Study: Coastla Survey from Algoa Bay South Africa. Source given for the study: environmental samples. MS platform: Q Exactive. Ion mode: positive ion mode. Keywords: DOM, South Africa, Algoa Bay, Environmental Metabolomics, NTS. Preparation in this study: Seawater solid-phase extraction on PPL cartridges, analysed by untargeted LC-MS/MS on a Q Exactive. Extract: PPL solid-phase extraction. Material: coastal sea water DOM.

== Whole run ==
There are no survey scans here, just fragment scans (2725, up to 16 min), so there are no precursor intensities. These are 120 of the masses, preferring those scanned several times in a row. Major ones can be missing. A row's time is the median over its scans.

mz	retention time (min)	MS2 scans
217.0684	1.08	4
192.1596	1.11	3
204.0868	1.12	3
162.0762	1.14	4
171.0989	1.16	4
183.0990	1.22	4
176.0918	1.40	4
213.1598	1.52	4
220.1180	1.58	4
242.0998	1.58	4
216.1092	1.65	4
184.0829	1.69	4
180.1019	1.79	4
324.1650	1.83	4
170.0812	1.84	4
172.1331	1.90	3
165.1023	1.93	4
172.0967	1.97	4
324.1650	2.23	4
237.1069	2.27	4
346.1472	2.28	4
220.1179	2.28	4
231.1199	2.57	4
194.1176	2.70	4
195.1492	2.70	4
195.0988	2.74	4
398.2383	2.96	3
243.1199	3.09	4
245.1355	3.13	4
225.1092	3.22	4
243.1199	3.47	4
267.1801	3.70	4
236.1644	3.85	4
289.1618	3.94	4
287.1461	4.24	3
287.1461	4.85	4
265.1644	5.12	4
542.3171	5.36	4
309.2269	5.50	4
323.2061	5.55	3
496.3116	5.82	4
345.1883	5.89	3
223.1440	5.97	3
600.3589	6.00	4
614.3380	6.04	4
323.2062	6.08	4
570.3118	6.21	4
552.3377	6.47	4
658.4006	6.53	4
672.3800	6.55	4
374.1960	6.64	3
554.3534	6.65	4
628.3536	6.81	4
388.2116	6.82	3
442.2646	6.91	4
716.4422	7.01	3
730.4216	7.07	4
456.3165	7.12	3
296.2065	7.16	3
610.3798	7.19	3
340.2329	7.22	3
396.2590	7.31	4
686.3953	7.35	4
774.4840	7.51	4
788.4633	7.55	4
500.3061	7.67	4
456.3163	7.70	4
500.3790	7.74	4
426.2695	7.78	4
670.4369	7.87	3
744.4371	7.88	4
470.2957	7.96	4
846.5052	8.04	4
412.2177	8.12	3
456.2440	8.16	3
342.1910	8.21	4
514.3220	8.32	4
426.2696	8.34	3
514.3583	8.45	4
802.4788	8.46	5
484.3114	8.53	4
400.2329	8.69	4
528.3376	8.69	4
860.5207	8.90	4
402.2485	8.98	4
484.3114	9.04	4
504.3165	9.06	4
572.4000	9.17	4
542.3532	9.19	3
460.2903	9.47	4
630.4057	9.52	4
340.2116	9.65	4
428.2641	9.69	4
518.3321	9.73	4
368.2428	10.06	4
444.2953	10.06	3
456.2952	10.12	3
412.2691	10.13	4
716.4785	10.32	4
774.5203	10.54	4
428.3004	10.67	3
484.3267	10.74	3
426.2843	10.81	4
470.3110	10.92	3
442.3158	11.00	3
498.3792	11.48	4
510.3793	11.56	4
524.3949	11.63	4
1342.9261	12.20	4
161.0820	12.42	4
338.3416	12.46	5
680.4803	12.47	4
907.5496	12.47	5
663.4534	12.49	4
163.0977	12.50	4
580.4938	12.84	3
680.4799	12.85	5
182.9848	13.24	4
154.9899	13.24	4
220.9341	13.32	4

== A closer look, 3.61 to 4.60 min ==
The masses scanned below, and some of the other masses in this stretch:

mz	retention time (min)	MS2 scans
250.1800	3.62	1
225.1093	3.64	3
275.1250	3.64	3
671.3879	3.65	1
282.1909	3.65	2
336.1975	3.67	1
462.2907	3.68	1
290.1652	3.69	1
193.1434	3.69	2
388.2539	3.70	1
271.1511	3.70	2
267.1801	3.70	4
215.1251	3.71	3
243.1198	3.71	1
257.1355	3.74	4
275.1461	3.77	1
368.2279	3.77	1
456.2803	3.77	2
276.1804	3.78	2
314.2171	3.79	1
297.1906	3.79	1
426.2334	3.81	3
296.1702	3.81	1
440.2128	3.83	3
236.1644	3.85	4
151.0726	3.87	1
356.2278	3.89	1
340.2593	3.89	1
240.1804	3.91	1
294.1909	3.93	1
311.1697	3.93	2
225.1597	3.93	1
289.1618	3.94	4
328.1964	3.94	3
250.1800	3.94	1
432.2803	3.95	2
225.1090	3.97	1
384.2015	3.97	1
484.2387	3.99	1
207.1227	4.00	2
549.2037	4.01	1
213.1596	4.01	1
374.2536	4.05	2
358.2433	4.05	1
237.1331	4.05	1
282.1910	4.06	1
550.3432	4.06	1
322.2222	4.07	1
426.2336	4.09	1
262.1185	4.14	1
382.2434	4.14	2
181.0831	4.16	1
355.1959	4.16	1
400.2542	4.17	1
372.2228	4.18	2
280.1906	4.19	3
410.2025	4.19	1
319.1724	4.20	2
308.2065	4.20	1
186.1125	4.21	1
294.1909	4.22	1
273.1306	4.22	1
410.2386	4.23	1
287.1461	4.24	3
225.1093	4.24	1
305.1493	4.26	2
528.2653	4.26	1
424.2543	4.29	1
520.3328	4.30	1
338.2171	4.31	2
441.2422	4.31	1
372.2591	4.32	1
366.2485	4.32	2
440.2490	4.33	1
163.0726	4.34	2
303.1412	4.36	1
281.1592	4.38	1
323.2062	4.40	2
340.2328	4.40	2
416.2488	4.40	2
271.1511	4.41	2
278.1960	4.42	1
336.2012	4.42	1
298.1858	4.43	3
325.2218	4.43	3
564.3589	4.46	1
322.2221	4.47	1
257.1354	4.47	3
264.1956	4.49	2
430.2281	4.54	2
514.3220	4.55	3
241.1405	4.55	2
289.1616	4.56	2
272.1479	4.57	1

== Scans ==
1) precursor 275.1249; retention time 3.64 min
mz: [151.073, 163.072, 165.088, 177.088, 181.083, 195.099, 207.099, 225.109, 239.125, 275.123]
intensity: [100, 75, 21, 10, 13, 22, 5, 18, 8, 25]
No confident match or formula.

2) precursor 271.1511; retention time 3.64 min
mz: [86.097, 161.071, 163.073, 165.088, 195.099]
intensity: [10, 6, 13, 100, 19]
Tentative composition C10H19N6O3+. This ion alone may not settle the call.
Peaks: 195.099 C7H11N6O+ (loss of C3H8O2); 165.088 C6H9N6+ (loss of C4H10O3); 86.097 C5H12N+ (loss of C5H7N5O3)

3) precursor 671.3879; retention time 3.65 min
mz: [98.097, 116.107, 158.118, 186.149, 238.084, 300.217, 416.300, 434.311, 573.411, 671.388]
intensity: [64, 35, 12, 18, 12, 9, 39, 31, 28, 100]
Mass differences fit H3PO4 to 573.411. Small ions: 158.118 C8H16NO2+, 116.107 C6H14NO+, 98.097 C6H12N+.

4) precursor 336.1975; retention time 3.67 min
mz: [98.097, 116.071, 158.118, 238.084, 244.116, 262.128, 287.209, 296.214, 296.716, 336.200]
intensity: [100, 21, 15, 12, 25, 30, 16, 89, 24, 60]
Small ions: 158.118 C8H16NO2+, 116.071 C5H10NO2+, 98.097 C6H12N+.

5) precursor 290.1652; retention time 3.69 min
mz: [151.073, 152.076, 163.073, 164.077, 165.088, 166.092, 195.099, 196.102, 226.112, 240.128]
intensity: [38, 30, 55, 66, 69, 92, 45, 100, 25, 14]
Tentative composition C10H21N6O4+. What was isolated is the M+1 isotope of that ion.

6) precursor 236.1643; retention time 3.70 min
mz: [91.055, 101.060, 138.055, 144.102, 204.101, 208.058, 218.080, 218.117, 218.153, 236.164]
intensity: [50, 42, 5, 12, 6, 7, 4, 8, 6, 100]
Ion formula C14H22NO2+; adduct and structure open.
Peaks: 236.164 C14H22NO2+ (precursor); 144.102 C7H14NO2+ (loss of C7H8); 138.055 C7H8NO2+ (loss of C7H14); 101.060 C5H9O2+ (loss of C9H13N); 91.055 C7H7+ (loss of C7H15NO2)
Ranked candidates: 0.24 benzyl-(4-methoxy-4-oxobutyl)-dimethylazanium, COC(=O)CCC[N+](C)(C)Cc1ccccc1 as [M]+; 0.05 5-(1-phenylpropan-2-ylamino)pentanoic acid, CC(Cc1ccccc1)NCCCCC(=O)O as [M+H]+; 0.71 other

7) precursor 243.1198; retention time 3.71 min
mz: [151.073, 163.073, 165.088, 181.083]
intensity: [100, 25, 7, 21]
Tentative composition C8H15N6O3+.
Peaks: 181.083 C6H9N6O+ (loss of C2H6O2); 165.088 C6H9N6+ (loss of C2H6O3); 163.073 C6H7N6+

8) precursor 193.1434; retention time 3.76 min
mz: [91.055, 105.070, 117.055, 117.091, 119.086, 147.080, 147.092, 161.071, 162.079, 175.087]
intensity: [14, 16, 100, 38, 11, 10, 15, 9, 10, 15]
Tentative composition C9H21O4+.

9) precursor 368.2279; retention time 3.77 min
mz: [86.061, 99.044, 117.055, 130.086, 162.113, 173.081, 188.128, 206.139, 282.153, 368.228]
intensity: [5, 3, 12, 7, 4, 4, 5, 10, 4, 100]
Tentative composition C16H34NO8+.
Peaks: 368.228 C16H34NO8+ (precursor); 206.139 C9H20NO4+ (loss of C7H14O4); 188.128 C9H18NO3+ (loss of C7H16O5); 173.081 C8H13O4+; 162.113 C7H16NO3+; 130.086 C6H12NO2+; 117.055 C5H9O3+; 99.044 C5H7O2+; 86.061 C4H8NO+

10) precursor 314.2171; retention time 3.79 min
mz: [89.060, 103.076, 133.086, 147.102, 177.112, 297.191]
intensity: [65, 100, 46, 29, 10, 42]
[M+NH4]+ of C13H28O7, probably hexaethylene glycol monomethyl ether, COCCOCCOCCOCCOCCOCCO. Class: Organooxygen compounds.
Peaks: 297.191 C13H29O7+ (loss of NH3); 147.102 C7H15O3+ from *CCOCCOCCOC; 133.086 C6H13O3+; 103.076 C5H11O2+ from *CCOCCOC; 89.060 C4H9O2+
Ranked candidates for C13H28O7 [M+NH4]+: 0.80 hexaethylene glycol monomethyl ether, COCCOCCOCCOCCOCCOCCO; 0.20 other

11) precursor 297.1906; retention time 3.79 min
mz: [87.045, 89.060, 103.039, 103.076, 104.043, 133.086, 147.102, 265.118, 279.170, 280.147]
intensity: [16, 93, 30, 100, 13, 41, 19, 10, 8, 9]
Appears at about the same time as scan 10, and together they fit one molecule, C13H28O7, as [M+NH4]+ there and [M+H]+ here. Without that clue: Small ions: 147.102 C7H15O3+, 133.086 C6H13O3+, 103.076 C5H11O2+.

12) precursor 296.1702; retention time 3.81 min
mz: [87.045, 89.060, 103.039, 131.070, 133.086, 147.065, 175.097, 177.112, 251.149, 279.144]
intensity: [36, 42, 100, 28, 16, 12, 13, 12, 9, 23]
Tentatively 1,4,7,10,13,16-hexaoxacyclooctadecan-2-one, O=C1COCCOCCOCCOCCOCCO1 (C12H22O7, [M+NH4]+).
Peaks: 279.144 C12H23O7+ (loss of NH3); 251.149 C11H23O6+ (loss of CH3NO); 177.112 C8H17O4+ (loss of C4H9NO3); 175.097 C8H15O4+ (loss of C4H11NO3); 147.065 C6H11O4+ (loss of C6H15NO3); 133.086 C6H13O3+ (loss of C6H13NO4); 131.070 C6H11O3+ (loss of C6H15NO4); 103.039 C4H7O3+ (loss of C8H19NO4); 89.060 C4H9O2+; 87.045 C4H7O2+
Ranked candidates for C12H22O7 [M+NH4]+: 0.65 1,4,7,10,13,16-hexaoxacyclooctadecan-2-one, O=C1COCCOCCOCCOCCOCCO1; 0.35 other

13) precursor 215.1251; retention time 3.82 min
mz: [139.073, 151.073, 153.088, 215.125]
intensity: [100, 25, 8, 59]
Tentatively 2-N,4-N-bis(methoxymethyl)-1,3,5-triazine-2,4,6-triamine, COCNc1nc(N)nc(NCOC)n1 or a related isomer (C7H14N6O2, [M+H]+).

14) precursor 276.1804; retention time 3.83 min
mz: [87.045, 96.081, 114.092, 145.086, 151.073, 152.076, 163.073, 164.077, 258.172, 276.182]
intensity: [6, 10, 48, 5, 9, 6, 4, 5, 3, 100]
Tentative composition C13H26NO5+.
Peaks: 276.182 C13H26NO5+ (precursor); 145.086 C7H13O3+ (loss of C6H13NO2); 114.092 C6H12NO+ (loss of C7H14O4); 96.081 C6H10N+ (loss of C7H16O5); 87.045 C4H7O2+ (loss of C9H19NO3)

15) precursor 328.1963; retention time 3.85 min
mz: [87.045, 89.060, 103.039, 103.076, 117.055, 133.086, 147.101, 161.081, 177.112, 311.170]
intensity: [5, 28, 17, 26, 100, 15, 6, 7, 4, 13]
[M+NH4]+ of C13H26O8, probably COC(=O)COCCOCCOCCOCCOCCO. Class: Carboxylic acids and derivatives.
Peaks: 311.170 C13H27O8+ (loss of NH3); 177.112 C8H17O4+ from *CCOCCOCCOCCO; 161.081 C7H13O4+; 147.101 C7H15O3+ (loss of C6H15NO5); 133.086 C6H13O3+ from *CCOCCOCCO; 117.055 C5H9O3+; 103.076 C5H11O2+; 103.039 C4H7O3+; 89.060 C4H9O2+ from *CCOCCO; 87.045 C4H7O2+
Ranked candidates for C13H26O8 [M+NH4]+: 0.72 COC(=O)COCCOCCOCCOCCOCCO; 0.28 other

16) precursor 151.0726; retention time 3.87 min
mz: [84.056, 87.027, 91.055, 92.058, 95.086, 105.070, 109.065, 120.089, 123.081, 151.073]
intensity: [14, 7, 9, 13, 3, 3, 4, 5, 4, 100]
Ion formula C5H7N6+; adduct and structure open. May be an in-source fragment.

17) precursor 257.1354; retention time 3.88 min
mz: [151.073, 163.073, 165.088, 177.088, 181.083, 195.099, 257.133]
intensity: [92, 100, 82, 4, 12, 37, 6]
Tentative composition C9H17N6O3+.
Peaks: 257.133 C9H17N6O3+ (precursor); 195.099 C7H11N6O+ (loss of C2H6O2); 181.083 C6H9N6O+ (loss of C3H8O2); 177.088 C7H9N6+; 165.088 C6H9N6+ (loss of C3H8O3); 163.073 C6H7N6+
Ranked candidates for C9H16N6O3 [M+H]+: 0.11 COCNc1nc(NCC=O)nc(NCOC)n1; 0.05 N-[4,6-bis(methoxymethylamino)-1,3,5-triazin-2-yl]acetamide, COCNc1nc(NCOC)nc(NC(C)=O)n1; 0.84 other

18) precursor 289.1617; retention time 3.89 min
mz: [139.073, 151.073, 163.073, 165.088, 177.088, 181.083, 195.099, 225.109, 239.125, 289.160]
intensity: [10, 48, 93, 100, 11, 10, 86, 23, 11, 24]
Ion formula C12H26NaO6+; adduct and structure open. This ion alone may not settle the call.

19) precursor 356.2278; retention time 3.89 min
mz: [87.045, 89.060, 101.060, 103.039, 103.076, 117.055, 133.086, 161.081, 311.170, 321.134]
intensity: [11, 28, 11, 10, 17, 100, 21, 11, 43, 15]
Ion C15H34NO8+, likely [M+NH4]+ of C15H30O8; structure open.
Peaks: 311.170 C13H27O8+ (loss of C2H7N); 161.081 C7H13O4+; 133.086 C6H13O3+; 117.055 C5H9O3+; 103.076 C5H11O2+; 103.039 C4H7O3+; 101.060 C5H9O2+; 89.060 C4H9O2+; 87.045 C4H7O2+
Ranked candidates for C15H30O8 [M+NH4]+: 0.29 COCCOCCOCCOCCOCCOCCC(=O)OC; 0.71 other

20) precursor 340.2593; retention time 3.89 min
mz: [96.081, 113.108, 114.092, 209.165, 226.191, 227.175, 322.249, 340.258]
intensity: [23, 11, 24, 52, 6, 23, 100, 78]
[M+H]+ of C18H33N3O3, probably O=C1CCCCCNC(=O)CCCCCNC(=O)CCCCCN1. Class: Lactams.
Peaks: 340.258 C18H34N3O3+ (precursor); 322.249 C18H32N3O2+ (loss of H2O); 227.175 C12H23N2O2+ (loss of C6H11NO); 226.191 C12H24N3O+ (loss of C6H10O2); 209.165 C12H21N2O+ (loss of C6H13NO2); 114.092 C6H12NO+; 113.108 C6H13N2+; 96.081 C6H10N+
Ranked candidates for C18H33N3O3 [M+H]+: 0.74 O=C1CCCCCNC(=O)CCCCCNC(=O)CCCCCN1; 0.26 other

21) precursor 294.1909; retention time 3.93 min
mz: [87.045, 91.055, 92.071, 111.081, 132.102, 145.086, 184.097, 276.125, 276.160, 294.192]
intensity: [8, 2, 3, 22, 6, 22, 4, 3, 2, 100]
Tentative composition C13H28NO6+.
Peaks: 294.192 C13H28NO6+ (precursor); 145.086 C7H13O3+ (loss of C6H15NO3); 132.102 C6H14NO2+ (loss of C7H14O4); 111.081 C7H11O+; 92.071 C3H10NO2+; 91.055 C7H7+; 87.045 C4H7O2+

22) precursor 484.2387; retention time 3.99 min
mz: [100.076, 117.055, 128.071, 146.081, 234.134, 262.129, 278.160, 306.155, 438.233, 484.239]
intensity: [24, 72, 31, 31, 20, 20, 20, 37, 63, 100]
Ion C20H38NO12+, likely [M+H]+ of C20H37NO12; structure open. Class: Carboxylic acids and derivatives.
Peaks: 484.239 C20H38NO12+ (precursor); 438.233 C19H36NO10+ (loss of CH2O2); 306.155 C13H24NO7+ (loss of C7H14O5); 278.160 C12H24NO6+; 262.129 C11H20NO6+; 234.134 C10H20NO5+; 146.081 C6H12NO3+; 128.071 C6H10NO2+; 117.055 C5H9O3+; 100.076 C5H10NO+

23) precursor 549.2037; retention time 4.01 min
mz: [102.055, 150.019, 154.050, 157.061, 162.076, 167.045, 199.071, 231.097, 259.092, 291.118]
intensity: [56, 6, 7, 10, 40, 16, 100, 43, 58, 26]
Small ions: 162.076 C6H12NO4+, 157.061 C6H9N2O3+, 154.050 C7H8NO3+, 102.055 C4H8NO2+. Ranked ion formulas (unconfirmed): C21H33N4O13+, score 0.39.

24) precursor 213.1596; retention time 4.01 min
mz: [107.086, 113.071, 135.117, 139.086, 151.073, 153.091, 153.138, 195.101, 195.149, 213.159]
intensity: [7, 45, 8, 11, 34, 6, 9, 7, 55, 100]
Ion C11H21N2O2+, likely [M+H]+ of C11H20N2O2; structure open.
Peaks: 213.159 C11H21N2O2+ (precursor); 195.149 C11H19N2O+ (loss of H2O); 153.138 C9H17N2+ (loss of C2H4O2); 153.091 C9H13O2+ (loss of C2H8N2); 139.086 C7H11N2O+ (loss of C4H10O); 135.117 C10H15+ (loss of CH6N2O2); 113.071 C5H9N2O+ (loss of C6H12O); 107.086 C8H11+ (loss of C3H10N2O2)
Ranked candidates for C11H20N2O2 [M+H]+: 0.32 4-methyl-5-(6-oxoheptyl)imidazolidin-2-one, CC(=O)CCCCCC1NC(=O)NC1C; 0.68 other

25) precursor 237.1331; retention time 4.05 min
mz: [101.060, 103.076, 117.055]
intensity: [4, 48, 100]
Ion C10H21O6+, likely [M+H]+ of C10H20O6; structure open. Class: Carboxylic acids and derivatives.
Peaks: 117.055 C5H9O3+ (loss of C5H12O3); 103.076 C5H11O2+ (loss of C5H10O4); 101.060 C5H9O2+ (loss of C5H12O4)
Ranked candidates for C10H20O6 [M+H]+: 0.39 methyl 2-[2-[2-(2-methoxyethoxy)ethoxy]ethoxy]acetate, COCCOCCOCCOCC(=O)OC; 0.24 2-[2-(2-methoxyethoxy)ethoxy]ethyl 2-methoxyacetate, COCCOCCOCCOC(=O)COC; 0.37 other

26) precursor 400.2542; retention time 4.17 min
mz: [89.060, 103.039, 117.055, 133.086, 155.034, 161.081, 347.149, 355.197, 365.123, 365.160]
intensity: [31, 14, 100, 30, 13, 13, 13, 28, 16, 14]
Ion C17H38NO9+, likely [M+NH4]+ of C17H34O9; structure open. Class: Carboxylic acids and derivatives.
Peaks: 355.197 C15H31O9+ (loss of C2H7N); 161.081 C7H13O4+; 155.034 C7H7O4+; 133.086 C6H13O3+; 117.055 C5H9O3+; 103.039 C4H7O3+; 89.060 C4H9O2+
Ranked candidates for C17H34O9 [M+NH4]+: 0.44 CCOC(=O)CCOCCOCCOCCOCCOCCOCCO; 0.03 CCOCCOCCOCCOCCOCCOCCOCC(=O)OC; 0.53 other

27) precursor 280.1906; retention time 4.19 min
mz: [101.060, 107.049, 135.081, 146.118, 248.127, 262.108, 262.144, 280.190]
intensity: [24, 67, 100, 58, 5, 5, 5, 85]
Ion C16H26NO3+, likely [M+H]+ of C16H25NO3; structure open.
Peaks: 280.190 C16H26NO3+ (precursor); 146.118 C7H16NO2+ (loss of C9H10O); 135.081 C9H11O+ (loss of C7H15NO2); 107.049 C7H7O+ (loss of C9H19NO2); 101.060 C5H9O2+ (loss of C11H17NO)

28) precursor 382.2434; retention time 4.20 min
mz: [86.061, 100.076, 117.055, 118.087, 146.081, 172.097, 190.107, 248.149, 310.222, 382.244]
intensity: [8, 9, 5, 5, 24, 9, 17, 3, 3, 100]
Ion formula C17H36NO8+; adduct and structure open. This ion alone may not settle the call.
Peaks: 382.244 C17H36NO8+ (precursor); 310.222 C14H32NO6+ (loss of C3H4O2); 248.149 C11H22NO5+ (loss of C6H14O3); 190.107 C8H16NO4+ (loss of C9H20O4); 172.097 C8H14NO3+; 146.081 C6H12NO3+; 118.087 C5H12NO2+; 117.055 C5H9O3+; 100.076 C5H10NO+; 86.061 C4H8NO+

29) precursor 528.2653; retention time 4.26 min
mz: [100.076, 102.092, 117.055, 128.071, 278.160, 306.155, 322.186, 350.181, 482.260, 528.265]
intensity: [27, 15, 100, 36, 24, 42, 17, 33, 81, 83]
Ion C22H42NO13+, likely [M+H]+ of C22H41NO13; structure open. Class: Carboxylic acids and derivatives.
Peaks: 528.265 C22H42NO13+ (precursor); 482.260 C21H40NO11+ (loss of CH2O2); 350.181 C15H28NO8+ (loss of C7H14O5); 322.186 C14H28NO7+; 306.155 C13H24NO7+; 278.160 C12H24NO6+; 128.071 C6H10NO2+; 117.055 C5H9O3+; 102.092 C5H12NO+; 100.076 C5H10NO+

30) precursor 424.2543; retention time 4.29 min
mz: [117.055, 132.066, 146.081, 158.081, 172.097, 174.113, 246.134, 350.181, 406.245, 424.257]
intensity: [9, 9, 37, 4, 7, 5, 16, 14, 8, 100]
Tentative composition C19H38NO9+. This ion alone may not settle the call.
Peaks: 424.257 C19H38NO9+ (precursor); 406.245 C19H36NO8+ (loss of H2O); 350.181 C15H28NO8+ (loss of C4H10O); 246.134 C11H20NO5+ (loss of C8H18O4); 174.113 C8H16NO3+; 172.097 C8H14NO3+; 158.081 C7H12NO3+; 146.081 C6H12NO3+; 132.066 C5H10NO3+; 117.055 C5H9O3+

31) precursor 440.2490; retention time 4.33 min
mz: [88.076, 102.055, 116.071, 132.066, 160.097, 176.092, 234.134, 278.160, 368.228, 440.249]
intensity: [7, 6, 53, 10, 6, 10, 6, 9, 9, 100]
Ranked ion formulas (unconfirmed): C19H38NO10+, score 0.76. If C19H38NO10+: assigned ions: 368.228 C16H34NO8+, 278.160 C12H24NO6+, 234.134 C10H20NO5+, 176.092 C7H14NO4+, 160.097 C7H14NO3+.

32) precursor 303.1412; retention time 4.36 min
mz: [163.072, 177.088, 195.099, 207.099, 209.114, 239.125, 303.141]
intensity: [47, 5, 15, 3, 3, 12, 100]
Ion C12H24NaO7+, likely [M+Na]+ of C12H24O7; structure open. This ion alone may not settle the call.
Peaks: 303.141 C12H24NaO7+ (precursor); 239.125 C11H20NaO4+ (loss of CH2O2 + H2O); 209.114 C10H18NaO3+ (loss of C2H6O4); 195.099 C9H16NaO3+ (loss of C3H8O4)

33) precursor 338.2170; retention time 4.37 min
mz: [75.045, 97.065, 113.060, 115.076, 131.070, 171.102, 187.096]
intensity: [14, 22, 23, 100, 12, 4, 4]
Ion C15H32NO7+, likely [M+NH4]+ of C15H28O7; structure open.
Peaks: 171.102 C9H15O3+; 131.070 C6H11O3+; 115.076 C6H11O2+; 113.060 C6H9O2+; 97.065 C6H9O+; 75.045 C3H7O2+
Ranked candidates for C15H28O7 [M+NH4]+: 0.20 1,3-bis[(2,2-dimethyl-1,3-dioxan-5-yl)oxy]propan-2-ol, CC1(C)OCC(OCC(O)COC2COC(C)(C)OC2)CO1; 0.11 1,3-bis[(2,2-dimethyl-1,3-dioxolan-4-yl)methoxy]propan-2-ol, CC1(C)OCC(COCC(O)COCC2COC(C)(C)O2)O1; 0.69 other

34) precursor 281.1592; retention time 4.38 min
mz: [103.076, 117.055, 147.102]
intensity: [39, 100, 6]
Comes out with scan 32, and together they fit one molecule, C12H24O7, as [M+Na]+ there and [M+H]+ here. So this ion is probably C12H25O7+.
Peaks: 147.102 C7H15O3+ (loss of C5H10O4); 117.055 C5H9O3+ (loss of C7H16O4); 103.076 C5H11O2+ (loss of C7H14O5)
Ranked candidates for C12H24O7 [M+H]+: 0.47 COCCOCCOCCOCCOCC(=O)OC; 0.04 COCCOCCOCCOCCOC(=O)COC; 0.49 other

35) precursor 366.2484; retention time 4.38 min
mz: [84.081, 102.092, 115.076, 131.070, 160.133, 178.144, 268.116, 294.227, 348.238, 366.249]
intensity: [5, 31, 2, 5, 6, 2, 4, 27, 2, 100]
Tentative composition C17H36NO7+.
Peaks: 366.249 C17H36NO7+ (precursor); 348.238 C17H34NO6+ (loss of H2O); 294.227 C14H32NO5+ (loss of C3H4O2); 178.144 C8H20NO3+ (loss of C9H16O4); 160.133 C8H18NO2+; 131.070 C6H11O3+; 115.076 C6H11O2+; 102.092 C5H12NO+; 84.081 C5H10N+

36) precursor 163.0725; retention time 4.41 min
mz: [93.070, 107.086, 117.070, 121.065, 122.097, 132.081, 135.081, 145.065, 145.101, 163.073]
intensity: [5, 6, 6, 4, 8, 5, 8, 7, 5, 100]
Small ions: 121.065 C8H9O+, 107.086 C8H11+, 93.070 C7H9+.

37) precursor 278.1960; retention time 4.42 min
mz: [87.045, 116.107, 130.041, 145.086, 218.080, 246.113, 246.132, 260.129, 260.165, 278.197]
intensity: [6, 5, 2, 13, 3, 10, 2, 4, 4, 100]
Tentative composition C13H28NO5+. This spectrum alone may not be enough to confirm it.
Peaks: 278.197 C13H28NO5+ (precursor); 145.086 C7H13O3+ (loss of C6H15NO2); 116.107 C6H14NO+ (loss of C7H14O4); 87.045 C4H7O2+ (loss of C9H21NO3)

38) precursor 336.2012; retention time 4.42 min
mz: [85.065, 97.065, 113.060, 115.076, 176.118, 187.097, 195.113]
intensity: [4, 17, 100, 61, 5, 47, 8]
Ion C15H30NO7+, likely [M+NH4]+ of C15H26O7; structure open.
Peaks: 187.097 C9H15O4+ (loss of C6H15NO3); 115.076 C6H11O2+; 113.060 C6H9O2+; 97.065 C6H9O+; 85.065 C5H9O+

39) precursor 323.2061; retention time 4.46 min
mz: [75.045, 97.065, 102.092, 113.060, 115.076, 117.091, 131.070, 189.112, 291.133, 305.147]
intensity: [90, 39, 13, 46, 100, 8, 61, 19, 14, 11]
Ion C15H31O7+, likely [M+H]+ of C15H30O7; structure open.
Peaks: 189.112 C9H17O4+ (loss of C6H14O3); 131.070 C6H11O3+ (loss of C9H20O4); 117.091 C6H13O2+; 115.076 C6H11O2+; 113.060 C6H9O2+; 97.065 C6H9O+; 75.045 C3H7O2+

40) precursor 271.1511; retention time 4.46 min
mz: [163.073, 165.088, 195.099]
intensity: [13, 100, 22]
Ion formula C10H19N6O3+; adduct and structure open. This ion alone may not settle the call.
Peaks: 195.099 C7H11N6O+ (loss of C3H8O2); 165.088 C6H9N6+ (loss of C4H10O3)

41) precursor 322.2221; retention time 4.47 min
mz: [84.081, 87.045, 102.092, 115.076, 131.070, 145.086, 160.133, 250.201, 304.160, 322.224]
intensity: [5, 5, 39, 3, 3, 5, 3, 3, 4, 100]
Tentative composition C15H32NO6+.
Peaks: 322.224 C15H32NO6+ (precursor); 250.201 C12H28NO4+ (loss of C3H4O2); 160.133 C8H18NO2+ (loss of C7H14O4); 145.086 C7H13O3+ (loss of C8H19NO3); 131.070 C6H11O3+ (loss of C9H21NO3); 115.076 C6H11O2+; 102.092 C5H12NO+; 87.045 C4H7O2+; 84.081 C5H10N+

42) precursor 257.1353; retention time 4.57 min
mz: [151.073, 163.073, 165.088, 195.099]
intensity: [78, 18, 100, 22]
Tentative composition C9H17N6O3+.
Peaks: 195.099 C7H11N6O+ (loss of C2H6O2); 165.088 C6H9N6+ (loss of C3H8O3); 163.073 C6H7N6+
Ranked candidates for C9H16N6O3 [M+H]+: 0.11 COCNc1nc(NCC=O)nc(NCOC)n1; 0.05 N-[4,6-bis(methoxymethylamino)-1,3,5-triazin-2-yl]acetamide, COCNc1nc(NCOC)nc(NC(C)=O)n1; 0.84 other

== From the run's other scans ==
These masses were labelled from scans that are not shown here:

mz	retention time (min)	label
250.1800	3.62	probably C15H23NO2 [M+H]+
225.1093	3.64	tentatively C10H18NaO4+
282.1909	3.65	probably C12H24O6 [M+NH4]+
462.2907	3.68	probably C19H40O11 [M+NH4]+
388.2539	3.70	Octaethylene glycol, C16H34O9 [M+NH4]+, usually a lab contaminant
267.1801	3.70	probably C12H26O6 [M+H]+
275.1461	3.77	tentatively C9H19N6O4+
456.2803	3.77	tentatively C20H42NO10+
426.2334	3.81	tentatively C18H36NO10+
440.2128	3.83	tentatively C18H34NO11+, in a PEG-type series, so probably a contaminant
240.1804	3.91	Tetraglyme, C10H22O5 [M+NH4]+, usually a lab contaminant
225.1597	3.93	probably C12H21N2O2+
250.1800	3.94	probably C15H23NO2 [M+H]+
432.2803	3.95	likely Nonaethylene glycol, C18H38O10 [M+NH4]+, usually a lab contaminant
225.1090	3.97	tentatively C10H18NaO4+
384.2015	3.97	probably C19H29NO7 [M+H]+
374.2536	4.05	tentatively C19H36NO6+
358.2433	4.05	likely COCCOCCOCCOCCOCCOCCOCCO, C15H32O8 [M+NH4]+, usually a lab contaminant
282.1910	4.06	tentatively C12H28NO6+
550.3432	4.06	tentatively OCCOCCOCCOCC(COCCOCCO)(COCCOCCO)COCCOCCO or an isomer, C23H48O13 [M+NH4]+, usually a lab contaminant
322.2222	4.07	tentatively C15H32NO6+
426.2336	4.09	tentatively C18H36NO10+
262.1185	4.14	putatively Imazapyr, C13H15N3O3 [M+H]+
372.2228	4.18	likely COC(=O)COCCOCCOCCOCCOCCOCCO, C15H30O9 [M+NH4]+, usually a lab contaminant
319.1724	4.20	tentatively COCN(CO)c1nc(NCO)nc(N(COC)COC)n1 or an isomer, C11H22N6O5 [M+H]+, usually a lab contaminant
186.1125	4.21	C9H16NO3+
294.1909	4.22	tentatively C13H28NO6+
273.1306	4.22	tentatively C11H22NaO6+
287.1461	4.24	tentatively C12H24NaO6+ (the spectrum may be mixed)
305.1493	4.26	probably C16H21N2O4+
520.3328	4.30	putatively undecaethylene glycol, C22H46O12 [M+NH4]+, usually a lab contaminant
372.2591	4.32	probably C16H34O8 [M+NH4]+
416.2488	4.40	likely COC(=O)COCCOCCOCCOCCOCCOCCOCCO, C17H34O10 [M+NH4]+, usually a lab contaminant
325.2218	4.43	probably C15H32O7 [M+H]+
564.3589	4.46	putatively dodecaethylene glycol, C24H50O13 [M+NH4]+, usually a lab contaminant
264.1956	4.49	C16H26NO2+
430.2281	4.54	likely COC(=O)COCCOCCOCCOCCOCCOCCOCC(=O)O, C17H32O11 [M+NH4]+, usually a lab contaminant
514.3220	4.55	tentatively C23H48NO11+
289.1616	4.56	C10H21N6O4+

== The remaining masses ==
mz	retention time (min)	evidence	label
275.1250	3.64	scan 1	unknown
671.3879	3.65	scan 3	unknown
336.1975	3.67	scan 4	unknown
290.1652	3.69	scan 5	perhaps an isotope peak of C10H21N6O4+
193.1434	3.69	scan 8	tentatively C9H21O4+
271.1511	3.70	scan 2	tentatively C10H19N6O3+
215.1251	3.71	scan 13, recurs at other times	tentatively 2-N,4-N-bis(methoxymethyl)-1,3,5-triazine-2,4,6-triamine or an isomer, C7H14N6O2 [M+H]+, usually a lab contaminant (perhaps background, or a peak's tail)
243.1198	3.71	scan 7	tentatively C8H15N6O3+
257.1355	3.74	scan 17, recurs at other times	tentatively C9H17N6O3+ (perhaps background, or a peak's tail)
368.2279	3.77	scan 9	tentatively C16H34NO8+
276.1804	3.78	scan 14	tentatively C13H26NO5+
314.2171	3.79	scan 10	likely hexaethylene glycol monomethyl ether, C13H28O7 [M+NH4]+, usually a lab contaminant
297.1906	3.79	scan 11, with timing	probably [M+H]+ of the molecule that gives 314.2171 (likely hexaethylene glycol monomethyl ether), usually a lab contaminant
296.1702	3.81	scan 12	tentatively 1,4,7,10,13,16-hexaoxacyclooctadecan-2-one, C12H22O7 [M+NH4]+, usually a lab contaminant
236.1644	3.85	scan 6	C14H22NO2+
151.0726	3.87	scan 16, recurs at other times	probably C5H7N6+ (perhaps background, or a peak's tail)
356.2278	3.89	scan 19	probably C15H30O8 [M+NH4]+
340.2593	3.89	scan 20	likely O=C1CCCCCNC(=O)CCCCCNC(=O)CCCCCN1, C18H33N3O3 [M+H]+, usually a lab contaminant
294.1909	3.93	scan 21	tentatively C13H28NO6+
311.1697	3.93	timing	probably [M+H]+ of the molecule that gives 328.1964 (likely COC(=O)COCCOCCOCCOCCOCCO), usually a lab contaminant
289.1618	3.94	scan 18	probably C12H26NaO6+
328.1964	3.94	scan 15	likely COC(=O)COCCOCCOCCOCCOCCO, C13H26O8 [M+NH4]+, usually a lab contaminant
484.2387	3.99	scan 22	probably C20H37NO12 [M+H]+, in a PEG-type series, so probably a contaminant
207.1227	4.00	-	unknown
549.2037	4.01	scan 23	unknown
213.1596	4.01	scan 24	probably C11H20N2O2 [M+H]+
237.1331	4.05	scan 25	probably C10H20O6 [M+H]+
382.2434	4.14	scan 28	probably C17H36NO8+
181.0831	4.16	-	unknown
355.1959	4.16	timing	probably [M+H]+ of the molecule that gives 372.2228 (likely COC(=O)COCCOCCOCCOCCOCCOCCO), usually a lab contaminant
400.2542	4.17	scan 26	probably C17H34O9 [M+NH4]+
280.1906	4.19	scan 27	probably C16H25NO3 [M+H]+
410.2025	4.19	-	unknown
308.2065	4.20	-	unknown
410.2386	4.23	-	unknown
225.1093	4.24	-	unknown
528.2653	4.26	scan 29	probably C22H41NO13 [M+H]+, in a PEG-type series, so probably a contaminant
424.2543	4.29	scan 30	tentatively C19H38NO9+
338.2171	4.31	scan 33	probably C15H28O7 [M+NH4]+
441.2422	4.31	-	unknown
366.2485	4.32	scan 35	tentatively C17H36NO7+
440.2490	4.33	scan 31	unknown
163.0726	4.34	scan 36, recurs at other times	unknown (perhaps background, or a peak's tail)
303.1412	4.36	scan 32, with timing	probably [M+Na]+ of the molecule that gives 281.1592 (C12H24O7)
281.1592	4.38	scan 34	probably C12H24O7 [M+H]+
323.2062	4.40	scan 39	probably C15H30O7 [M+H]+
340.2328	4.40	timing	probably [M+NH4]+ of the molecule that gives 323.2062 (C15H30O7)
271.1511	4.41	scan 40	probably C10H19N6O3+
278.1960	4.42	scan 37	tentatively C13H28NO5+
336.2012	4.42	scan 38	probably C15H26O7 [M+NH4]+
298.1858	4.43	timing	probably [M+NH4]+ of the molecule that gives 281.1592 (C12H24O7)
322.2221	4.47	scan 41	tentatively C15H32NO6+
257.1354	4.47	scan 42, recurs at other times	tentatively C9H17N6O3+ (perhaps background, or a peak's tail)
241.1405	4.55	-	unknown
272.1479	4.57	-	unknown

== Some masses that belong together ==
- At 3.79 min, 2 masses probably come from one molecule, likely hexaethylene glycol monomethyl ether (C13H28O7), usually a lab contaminant: 314.2171 [M+NH4]+ and 297.1906 [M+H]+.
- At 3.94 min, 2 masses probably come from one molecule, likely COC(=O)COCCOCCOCCOCCOCCO (C13H26O8), usually a lab contaminant: 328.1964 [M+NH4]+ and 311.1697 [M+H]+.
- At 4.18 min, 2 masses probably come from one molecule, likely COC(=O)COCCOCCOCCOCCOCCOCCO (C15H30O9), usually a lab contaminant: 372.2228 [M+NH4]+ and 355.1959 [M+H]+.
- At 4.38 min, 3 masses probably come from one molecule, C12H24O7: 281.1592 [M+H]+, 303.1412 [M+Na]+ and 298.1858 [M+NH4]+.
- At 4.40 min, 2 masses probably come from one molecule, C15H30O7: 323.2062 [M+H]+ and 340.2328 [M+NH4]+.